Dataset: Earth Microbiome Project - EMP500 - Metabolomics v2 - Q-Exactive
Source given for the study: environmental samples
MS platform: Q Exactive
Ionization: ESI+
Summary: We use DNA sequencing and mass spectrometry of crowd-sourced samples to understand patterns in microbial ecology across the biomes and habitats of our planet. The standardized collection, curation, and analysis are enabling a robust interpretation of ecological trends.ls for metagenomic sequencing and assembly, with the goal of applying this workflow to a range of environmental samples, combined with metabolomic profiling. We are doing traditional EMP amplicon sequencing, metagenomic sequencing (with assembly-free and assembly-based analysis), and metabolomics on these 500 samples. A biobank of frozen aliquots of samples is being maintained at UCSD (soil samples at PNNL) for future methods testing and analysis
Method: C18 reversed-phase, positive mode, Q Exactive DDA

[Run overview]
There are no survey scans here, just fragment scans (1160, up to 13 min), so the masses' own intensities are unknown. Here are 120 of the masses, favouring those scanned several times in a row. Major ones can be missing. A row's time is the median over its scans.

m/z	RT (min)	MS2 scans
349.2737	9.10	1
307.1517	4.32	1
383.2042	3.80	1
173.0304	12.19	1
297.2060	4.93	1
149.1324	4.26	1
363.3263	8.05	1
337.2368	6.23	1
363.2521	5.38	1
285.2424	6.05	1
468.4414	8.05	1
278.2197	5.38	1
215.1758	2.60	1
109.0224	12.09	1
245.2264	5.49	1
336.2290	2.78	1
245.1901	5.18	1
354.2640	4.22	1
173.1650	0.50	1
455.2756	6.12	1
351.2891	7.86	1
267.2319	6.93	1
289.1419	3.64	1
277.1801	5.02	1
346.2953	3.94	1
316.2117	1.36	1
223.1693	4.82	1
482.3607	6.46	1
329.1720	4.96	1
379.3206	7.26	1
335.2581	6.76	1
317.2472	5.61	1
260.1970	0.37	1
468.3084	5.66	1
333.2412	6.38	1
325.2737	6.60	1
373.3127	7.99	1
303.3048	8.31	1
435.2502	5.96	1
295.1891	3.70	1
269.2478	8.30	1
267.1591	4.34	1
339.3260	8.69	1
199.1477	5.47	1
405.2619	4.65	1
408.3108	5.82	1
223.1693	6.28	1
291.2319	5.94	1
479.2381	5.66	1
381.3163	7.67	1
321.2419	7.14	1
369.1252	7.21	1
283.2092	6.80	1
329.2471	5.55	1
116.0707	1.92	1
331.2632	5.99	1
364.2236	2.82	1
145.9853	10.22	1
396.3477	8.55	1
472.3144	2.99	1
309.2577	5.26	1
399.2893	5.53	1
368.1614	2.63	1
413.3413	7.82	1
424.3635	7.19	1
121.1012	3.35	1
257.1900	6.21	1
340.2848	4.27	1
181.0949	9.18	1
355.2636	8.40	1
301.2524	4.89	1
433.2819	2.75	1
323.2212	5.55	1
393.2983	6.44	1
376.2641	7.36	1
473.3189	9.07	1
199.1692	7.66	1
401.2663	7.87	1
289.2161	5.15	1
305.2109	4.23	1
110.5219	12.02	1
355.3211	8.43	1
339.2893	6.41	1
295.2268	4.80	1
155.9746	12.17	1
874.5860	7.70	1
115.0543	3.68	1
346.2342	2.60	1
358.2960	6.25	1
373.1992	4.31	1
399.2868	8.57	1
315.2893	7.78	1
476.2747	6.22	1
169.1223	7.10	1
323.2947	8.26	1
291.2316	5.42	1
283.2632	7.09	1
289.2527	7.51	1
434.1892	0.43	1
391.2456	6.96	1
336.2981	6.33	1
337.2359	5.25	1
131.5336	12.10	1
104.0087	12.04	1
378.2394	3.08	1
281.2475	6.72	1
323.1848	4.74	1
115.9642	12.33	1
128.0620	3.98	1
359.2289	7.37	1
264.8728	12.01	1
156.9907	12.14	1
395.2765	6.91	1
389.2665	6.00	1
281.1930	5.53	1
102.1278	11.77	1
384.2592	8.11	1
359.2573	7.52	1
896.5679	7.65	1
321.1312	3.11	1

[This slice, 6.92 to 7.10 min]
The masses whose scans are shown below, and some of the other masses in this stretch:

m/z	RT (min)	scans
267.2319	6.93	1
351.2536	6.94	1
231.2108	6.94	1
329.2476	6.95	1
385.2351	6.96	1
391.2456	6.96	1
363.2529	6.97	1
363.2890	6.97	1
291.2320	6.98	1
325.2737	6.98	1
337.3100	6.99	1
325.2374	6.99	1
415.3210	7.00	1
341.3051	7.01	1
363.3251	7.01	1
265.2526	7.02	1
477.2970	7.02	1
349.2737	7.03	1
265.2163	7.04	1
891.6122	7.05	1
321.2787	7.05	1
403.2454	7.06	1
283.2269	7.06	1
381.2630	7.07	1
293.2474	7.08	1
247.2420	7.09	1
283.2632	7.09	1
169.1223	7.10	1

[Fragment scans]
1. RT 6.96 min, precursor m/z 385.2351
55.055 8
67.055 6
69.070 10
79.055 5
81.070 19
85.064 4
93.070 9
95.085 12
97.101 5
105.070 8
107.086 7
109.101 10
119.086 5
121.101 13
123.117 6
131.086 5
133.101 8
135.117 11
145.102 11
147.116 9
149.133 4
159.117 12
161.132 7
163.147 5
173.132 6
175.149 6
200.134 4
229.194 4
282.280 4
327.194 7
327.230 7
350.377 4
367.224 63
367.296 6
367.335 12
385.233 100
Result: Ion formula probably C22H34NaO4+. Confidence 0.81.
Peak assignments: 55.055 C4H7+ | 67.055 C5H7+ | 69.070 C5H9+ | 79.055 C6H7+ | 81.070 C6H9+ | 85.064 C5H9O+ | 93.070 C7H9+ | 95.085 C7H11+ | 97.101 C7H13+ | 105.070 C8H9+ | 107.086 C8H11+ | 109.101 C8H13+ | 119.086 C9H11+ | 161.132 C12H17+ | 173.132 C13H17+ | 175.149 C13H19+ | 327.194 C19H28NaO3+ loss of C3H6O | 327.230 C20H32NaO2+ loss of C2H2O2 | 367.224 C22H32NaO3+ loss of H2O | 385.233 C22H34NaO4+ (precursor)

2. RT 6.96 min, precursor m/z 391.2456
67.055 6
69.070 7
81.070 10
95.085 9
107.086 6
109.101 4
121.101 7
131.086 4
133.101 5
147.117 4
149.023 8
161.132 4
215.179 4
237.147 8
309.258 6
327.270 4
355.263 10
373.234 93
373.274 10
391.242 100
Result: Ion C21H36NaO5+, likely [M+Na]+ of C21H36O5; structure open. Confidence 1.00. Likely class: Fatty Acyls.
Peak assignments: 67.055 C5H7+ | 69.070 C5H9+ | 81.070 C6H9+ | 95.085 C7H11+ | 107.086 C8H11+ | 109.101 C8H13+ | 149.023 C8H5O3+ | 161.132 C12H17+ | 215.179 C16H23+ | 237.147 C12H22NaO3+ | 373.234 C21H34NaO4+ loss of H2O | 391.242 C21H36NaO5+ (precursor)

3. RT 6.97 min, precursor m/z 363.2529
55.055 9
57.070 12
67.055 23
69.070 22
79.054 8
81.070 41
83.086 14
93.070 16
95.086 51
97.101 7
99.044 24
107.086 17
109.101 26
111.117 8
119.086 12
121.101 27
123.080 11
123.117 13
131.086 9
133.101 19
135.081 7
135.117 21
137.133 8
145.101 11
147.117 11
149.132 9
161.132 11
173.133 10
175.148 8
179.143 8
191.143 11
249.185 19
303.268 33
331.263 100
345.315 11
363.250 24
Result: The ion is C22H35O4+. A better scan would help confirm this. Confidence 0.93.
Peak assignments: 55.055 C4H7+ | 57.070 C4H9+ | 67.055 C5H7+ | 69.070 C5H9+ | 79.054 C6H7+ | 81.070 C6H9+ | 83.086 C6H11+ | 93.070 C7H9+ | 95.086 C7H11+ | 97.101 C7H13+ | 99.044 C5H7O2+ | 107.086 C8H11+ | 109.101 C8H13+ | 111.117 C8H15+ | 119.086 C9H11+ | 123.080 C8H11O+ | 135.081 C9H11O+ | 137.133 C10H17+ | 161.132 C12H17+ | 173.133 C13H17+ | 175.148 C13H19+ | 179.143 C12H19O+ | 191.143 C13H19O+ | 249.185 C16H25O2+ | 363.250 C22H35O4+ (precursor)

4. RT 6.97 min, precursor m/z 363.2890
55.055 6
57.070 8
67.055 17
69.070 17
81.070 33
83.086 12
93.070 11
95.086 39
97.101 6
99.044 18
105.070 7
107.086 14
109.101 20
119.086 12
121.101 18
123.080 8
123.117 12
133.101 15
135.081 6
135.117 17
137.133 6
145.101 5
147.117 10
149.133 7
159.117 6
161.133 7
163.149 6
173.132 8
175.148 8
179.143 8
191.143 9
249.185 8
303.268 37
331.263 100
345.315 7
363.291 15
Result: The ion is C23H39O3+. Confidence 1.00.
Peak assignments: 55.055 C4H7+ | 57.070 C4H9+ | 67.055 C5H7+ | 69.070 C5H9+ | 81.070 C6H9+ | 83.086 C6H11+ | 93.070 C7H9+ | 95.086 C7H11+ | 97.101 C7H13+ | 99.044 C5H7O2+ | 105.070 C8H9+ | 107.086 C8H11+ | 109.101 C8H13+ | 119.086 C9H11+ | 123.080 C8H11O+ | 135.081 C9H11O+ | 137.133 C10H17+ | 161.133 C12H17+ | 163.149 C12H19+ | 173.132 C13H17+ | 175.148 C13H19+ | 179.143 C12H19O+ | 191.143 C13H19O+ | 249.185 C16H25O2+ | 303.268 C21H35O+ loss of C2H4O2 | 331.263 C22H35O2+ loss of CH4O | 363.291 C23H39O3+ (precursor)

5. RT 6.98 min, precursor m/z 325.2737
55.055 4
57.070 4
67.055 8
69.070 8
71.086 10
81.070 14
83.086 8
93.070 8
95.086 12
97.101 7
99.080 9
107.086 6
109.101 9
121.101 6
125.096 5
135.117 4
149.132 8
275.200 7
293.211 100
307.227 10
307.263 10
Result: The ion is C20H37O3+. Much of the strong signal is not assigned to this ion.

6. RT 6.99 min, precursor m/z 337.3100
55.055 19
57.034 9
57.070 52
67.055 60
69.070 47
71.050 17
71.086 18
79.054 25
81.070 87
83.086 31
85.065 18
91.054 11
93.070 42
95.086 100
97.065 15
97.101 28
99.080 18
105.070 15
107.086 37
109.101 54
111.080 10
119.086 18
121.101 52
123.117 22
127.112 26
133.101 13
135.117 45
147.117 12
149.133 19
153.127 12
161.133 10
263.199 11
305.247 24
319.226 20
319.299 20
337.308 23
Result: The ion is C22H41O2+. Confidence 1.00.
Peak assignments: 55.055 C4H7+ | 57.034 C3H5O+ | 57.070 C4H9+ | 67.055 C5H7+ | 69.070 C5H9+ | 71.050 C4H7O+ | 71.086 C5H11+ | 79.054 C6H7+ | 81.070 C6H9+ | 83.086 C6H11+ | 85.065 C5H9O+ | 91.054 C7H7+ | 93.070 C7H9+ | 95.086 C7H11+ | 97.065 C6H9O+ | 97.101 C7H13+ | 99.080 C6H11O+ | 105.070 C8H9+ | 107.086 C8H11+ | 109.101 C8H13+ | 111.080 C7H11O+ | 119.086 C9H11+ | 127.112 C8H15O+ | 153.127 C10H17O+ | 161.133 C12H17+ | 319.299 C22H39O+ loss of H2O | 337.308 C22H41O2+ (precursor)

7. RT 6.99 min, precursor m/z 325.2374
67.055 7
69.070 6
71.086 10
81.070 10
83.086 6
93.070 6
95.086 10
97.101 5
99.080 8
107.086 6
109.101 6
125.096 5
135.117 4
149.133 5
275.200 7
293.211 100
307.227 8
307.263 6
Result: Ion C19H33O4+, likely [M+H]+ of C19H32O4; structure open. Confidence 0.94.
Peak assignments: 67.055 C5H7+ | 69.070 C5H9+ | 71.086 C5H11+ | 81.070 C6H9+ | 83.086 C6H11+ | 93.070 C7H9+ | 95.086 C7H11+ | 97.101 C7H13+ | 99.080 C6H11O+ | 107.086 C8H11+ | 109.101 C8H13+ | 125.096 C8H13O+ | 275.200 C18H27O2+ | 293.211 C18H29O3+ loss of CH4O | 307.227 C19H31O3+ loss of H2O

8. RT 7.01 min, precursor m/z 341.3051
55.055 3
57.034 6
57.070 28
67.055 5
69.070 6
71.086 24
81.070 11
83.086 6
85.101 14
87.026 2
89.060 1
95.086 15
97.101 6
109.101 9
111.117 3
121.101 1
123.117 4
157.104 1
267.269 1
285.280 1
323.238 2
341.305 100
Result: Lipid MG 18:0 (C21H42O4, [M+H-H2O]+); chains and positions are not fixed. Confidence 0.91.
Peak assignments: 55.055 C4H7+ | 57.034 C3H5O+ | 57.070 C4H9+ | 67.055 C5H7+ | 69.070 C5H9+ | 71.086 C5H11+ | 81.070 C6H9+ | 83.086 C6H11+ | 85.101 C6H13+ | 95.086 C7H11+ | 97.101 C7H13+ | 109.101 C8H13+ | 111.117 C8H15+ | 267.269 C18H35O+ loss of C3H6O2 | 285.280 C18H37O2+ loss of C3H4O | 341.305 C21H41O3+ (precursor)

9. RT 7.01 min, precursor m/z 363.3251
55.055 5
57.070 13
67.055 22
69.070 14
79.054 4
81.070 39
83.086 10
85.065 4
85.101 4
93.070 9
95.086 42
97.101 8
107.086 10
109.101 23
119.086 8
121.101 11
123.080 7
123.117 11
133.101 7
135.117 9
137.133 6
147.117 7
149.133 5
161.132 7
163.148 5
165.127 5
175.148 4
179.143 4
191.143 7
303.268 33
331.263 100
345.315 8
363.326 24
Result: The ion is C24H43O2+. Confidence 1.00. Likely class: Fatty Acyls.
Peak assignments: 55.055 C4H7+ | 57.070 C4H9+ | 67.055 C5H7+ | 69.070 C5H9+ | 79.054 C6H7+ | 81.070 C6H9+ | 83.086 C6H11+ | 85.065 C5H9O+ | 85.101 C6H13+ | 93.070 C7H9+ | 95.086 C7H11+ | 97.101 C7H13+ | 107.086 C8H11+ | 109.101 C8H13+ | 119.086 C9H11+ | 123.080 C8H11O+ | 137.133 C10H17+ | 161.132 C12H17+ | 163.148 C12H19+ | 165.127 C11H17O+ | 175.148 C13H19+ | 179.143 C12H19O+ | 191.143 C13H19O+ | 303.268 C21H35O+ loss of C3H8O | 345.315 C24H41O+ loss of H2O | 363.326 C24H43O2+ (precursor)

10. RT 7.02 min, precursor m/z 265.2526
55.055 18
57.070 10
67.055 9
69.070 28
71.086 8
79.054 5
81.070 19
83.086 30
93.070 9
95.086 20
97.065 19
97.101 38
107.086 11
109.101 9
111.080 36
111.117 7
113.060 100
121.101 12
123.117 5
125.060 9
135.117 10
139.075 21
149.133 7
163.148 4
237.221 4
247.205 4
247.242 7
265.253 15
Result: The ion is C18H33O+. Confidence 0.99.
Peak assignments: 55.055 C4H7+ | 57.070 C4H9+ | 67.055 C5H7+ | 69.070 C5H9+ | 71.086 C5H11+ | 79.054 C6H7+ | 81.070 C6H9+ | 83.086 C6H11+ | 93.070 C7H9+ | 95.086 C7H11+ | 97.065 C6H9O+ | 97.101 C7H13+ | 107.086 C8H11+ | 109.101 C8H13+ | 111.080 C7H11O+ | 111.117 C8H15+ | 163.148 C12H19+ | 237.221 C16H29O+ loss of C2H4 | 247.242 C18H31+ loss of H2O | 265.253 C18H33O+ (precursor)

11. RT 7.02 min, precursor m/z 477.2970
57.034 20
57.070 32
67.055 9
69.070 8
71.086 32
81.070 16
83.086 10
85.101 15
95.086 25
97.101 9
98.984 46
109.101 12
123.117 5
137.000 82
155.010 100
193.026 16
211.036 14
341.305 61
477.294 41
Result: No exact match. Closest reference: LPA 18:0 ([M+Na]+ 461.2639), shifted by +16.0313 (+CH4). Likely C22H47O7P, observed as [M+Na]+. Treat the relationship as a lead only.
Peak assignments: 57.034 C3H5O+ | 57.070 C4H9+ | 67.055 C5H7+ | 69.070 C5H9+ | 71.086 C5H11+ | 81.070 C6H9+ | 83.086 C6H11+ | 85.101 C6H13+ | 95.086 C7H11+ | 97.101 C7H13+ | 109.101 C8H13+ | 341.305 C21H41O3+ | 477.294 C22H47NaO7P+ (precursor)

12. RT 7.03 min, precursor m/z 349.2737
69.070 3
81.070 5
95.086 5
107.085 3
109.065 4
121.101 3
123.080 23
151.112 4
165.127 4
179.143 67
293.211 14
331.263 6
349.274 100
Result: Ion C22H37O3+, likely [M+H]+ of C22H36O3; structure open. Confidence 0.79.
Candidates for C22H36O3 [M+H]+, with the chance of each: 12,15-Epoxy-13,14-dimethyleicosa-10,12,14-trienoic acid, CCCCCc1oc(C=CCCCCCCCCC(=O)O)c(C)c1C (38%) | something else (62%)
Peak assignments: 69.070 C5H9+ | 81.070 C6H9+ | 95.086 C7H11+ | 107.085 C8H11+ | 109.065 C7H9O+ | 123.080 C8H11O+ | 151.112 C10H15O+ | 165.127 C11H17O+ | 179.143 C12H19O+ | 293.211 C18H29O3+ loss of C4H8 | 331.263 C22H35O2+ loss of H2O | 349.274 C22H37O3+ (precursor)

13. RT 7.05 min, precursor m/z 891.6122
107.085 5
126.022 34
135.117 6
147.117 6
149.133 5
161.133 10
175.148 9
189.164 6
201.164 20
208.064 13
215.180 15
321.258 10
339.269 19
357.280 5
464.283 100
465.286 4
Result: Ion C50H87N2O9S+, likely [M+NH4]+ of C50H83NO9S; structure open. Confidence 0.79. Likely class: Steroids and steroid derivatives.
Candidates for C50H83NO9S [M+NH4]+, with the chance of each: CC(CCC(=O)OC1CCC2(C)C(C1)CC(O)C1C2CCC2(C)C(C(C)CCC(=O)NCCS(=O)(=O)O)CCC12)C1CCC2C3C(O)CC4CC(O)CCC4(C)C3CCC12C (45%) | CC(CCC(=O)OC1CC2CC(O)CCC2(C)C2CCC3(C)C(C(C)CCC(=O)NCCS(=O)(=O)O)CCC3C12)C1CCC2C3C(O)CC4CC(O)CCC4(C)C3CCC12C (5%) | something else (50%)
Peak assignments: 107.085 C8H11+ | 126.022 C2H8NO3S+ | 161.133 C12H17+ | 175.148 C13H19+ | 189.164 C14H21+ | 201.164 C15H21+ | 208.064 C7H14NO4S+ | 215.180 C16H23+ | 339.269 C24H35O+ | 357.280 C24H37O2+ | 464.283 C26H42NO4S+

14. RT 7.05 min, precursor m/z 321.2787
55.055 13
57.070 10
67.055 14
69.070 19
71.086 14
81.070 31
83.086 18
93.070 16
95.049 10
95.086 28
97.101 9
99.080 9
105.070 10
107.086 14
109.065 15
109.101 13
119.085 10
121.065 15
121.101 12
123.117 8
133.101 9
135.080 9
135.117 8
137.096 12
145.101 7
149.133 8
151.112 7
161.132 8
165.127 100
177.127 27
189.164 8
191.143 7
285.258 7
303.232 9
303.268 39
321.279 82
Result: The ion is C21H37O2+. Confidence 0.99.
Peak assignments: 55.055 C4H7+ | 57.070 C4H9+ | 67.055 C5H7+ | 69.070 C5H9+ | 71.086 C5H11+ | 81.070 C6H9+ | 83.086 C6H11+ | 93.070 C7H9+ | 95.049 C6H7O+ | 95.086 C7H11+ | 97.101 C7H13+ | 99.080 C6H11O+ | 105.070 C8H9+ | 107.086 C8H11+ | 109.065 C7H9O+ | 109.101 C8H13+ | 119.085 C9H11+ | 121.065 C8H9O+ | 135.080 C9H11O+ | 137.096 C9H13O+ | 151.112 C10H15O+ | 161.132 C12H17+ | 165.127 C11H17O+ | 177.127 C12H17O+ | 189.164 C14H21+ | 191.143 C13H19O+ | 285.258 C21H33+ loss of 2 H2O | 303.268 C21H35O+ loss of H2O | 321.279 C21H37O2+ (precursor)

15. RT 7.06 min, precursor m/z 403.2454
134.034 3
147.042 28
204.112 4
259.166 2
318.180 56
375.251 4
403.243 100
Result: Ranked ion formulas (unconfirmed): C22H36NaO5+ 0.16. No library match.

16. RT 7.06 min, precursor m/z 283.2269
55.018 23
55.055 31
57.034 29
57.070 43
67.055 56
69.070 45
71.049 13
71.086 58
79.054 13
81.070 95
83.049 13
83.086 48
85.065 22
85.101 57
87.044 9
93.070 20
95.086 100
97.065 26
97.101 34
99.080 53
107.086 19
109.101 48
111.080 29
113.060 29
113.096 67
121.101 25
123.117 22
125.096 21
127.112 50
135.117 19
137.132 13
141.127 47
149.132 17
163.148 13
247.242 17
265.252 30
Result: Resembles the [M+H-H2O]+ spectrum of MG 16:1 (m/z 311.2581); the precursor differs by -C2H4. That gives C17H31O3+. The formula is firmer than the structure.
Peak assignments: 55.018 C3H3O+ | 55.055 C4H7+ | 57.034 C3H5O+ | 57.070 C4H9+ | 67.055 C5H7+ | 69.070 C5H9+ | 71.049 C4H7O+ | 71.086 C5H11+ | 79.054 C6H7+ | 81.070 C6H9+ | 83.049 C5H7O+ | 83.086 C6H11+ | 85.065 C5H9O+ | 85.101 C6H13+ | 93.070 C7H9+ | 95.086 C7H11+ | 97.065 C6H9O+ | 97.101 C7H13+ | 99.080 C6H11O+ | 107.086 C8H11+ | 109.101 C8H13+ | 111.080 C7H11O+ | 113.096 C7H13O+ | 125.096 C8H13O+ | 127.112 C8H15O+ | 137.132 C10H17+ | 141.127 C9H17O+ | 163.148 C12H19+

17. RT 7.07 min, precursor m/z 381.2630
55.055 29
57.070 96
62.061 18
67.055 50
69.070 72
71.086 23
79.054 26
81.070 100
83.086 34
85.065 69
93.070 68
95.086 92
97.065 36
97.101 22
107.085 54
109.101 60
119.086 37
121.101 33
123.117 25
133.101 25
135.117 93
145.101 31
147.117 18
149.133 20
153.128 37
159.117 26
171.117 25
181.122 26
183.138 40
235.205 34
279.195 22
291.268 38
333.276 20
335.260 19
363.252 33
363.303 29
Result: Ion formula probably C22H37O5+. This ion alone may not settle the call. Confidence 0.89.
Peak assignments: 55.055 C4H7+ | 57.070 C4H9+ | 67.055 C5H7+ | 69.070 C5H9+ | 71.086 C5H11+ | 79.054 C6H7+ | 81.070 C6H9+ | 83.086 C6H11+ | 85.065 C5H9O+ | 93.070 C7H9+ | 95.086 C7H11+ | 97.065 C6H9O+ | 97.101 C7H13+ | 107.085 C8H11+ | 109.101 C8H13+ | 119.086 C9H11+ | 153.128 C10H17O+ | 171.117 C13H15+ | 181.122 C11H17O2+ | 183.138 C11H19O2+ | 235.205 C16H27O+ | 291.268 C20H35O+ loss of C2H2O4 | 363.252 C22H35O4+ loss of H2O

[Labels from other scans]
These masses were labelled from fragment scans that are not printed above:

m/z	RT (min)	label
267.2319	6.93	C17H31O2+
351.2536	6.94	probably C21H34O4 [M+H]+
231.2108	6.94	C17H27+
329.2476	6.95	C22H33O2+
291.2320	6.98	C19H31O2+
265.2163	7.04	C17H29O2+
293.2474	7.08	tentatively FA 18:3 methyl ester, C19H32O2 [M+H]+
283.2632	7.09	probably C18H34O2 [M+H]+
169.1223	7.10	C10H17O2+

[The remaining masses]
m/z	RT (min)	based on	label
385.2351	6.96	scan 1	tentatively C22H34NaO4+
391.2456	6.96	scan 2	probably C21H36O5 [M+Na]+
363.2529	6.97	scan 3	probably C22H35O4+
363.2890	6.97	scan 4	C23H39O3+
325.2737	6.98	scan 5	probably C20H37O3+ (the spectrum may be mixed)
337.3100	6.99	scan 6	C22H41O2+
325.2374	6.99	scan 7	probably C19H32O4 [M+H]+
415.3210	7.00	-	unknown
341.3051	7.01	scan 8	MG 18:0, C21H42O4 [M+H-H2O]+
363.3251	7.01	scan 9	C24H43O2+
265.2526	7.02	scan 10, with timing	probably [M+H-H2O]+ of the molecule that gives 283.2632 (C18H34O2)
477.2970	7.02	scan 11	probably C22H47O7P [M+Na]+
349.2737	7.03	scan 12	probably C22H36O3 [M+H]+
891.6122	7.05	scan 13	probably C50H83NO9S [M+NH4]+
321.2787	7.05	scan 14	C21H37O2+
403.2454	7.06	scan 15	unknown
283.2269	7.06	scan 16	C17H31O3+
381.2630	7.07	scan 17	tentatively C22H37O5+
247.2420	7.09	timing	probably [M+H-2H2O]+ of the molecule that gives 283.2632 (C18H34O2)

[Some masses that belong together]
- At 7.09 min, 3 masses probably come from one molecule, C18H34O2: 283.2632 [M+H]+, 265.2526 [M+H-H2O]+ and 247.2420 [M+H-2H2O]+.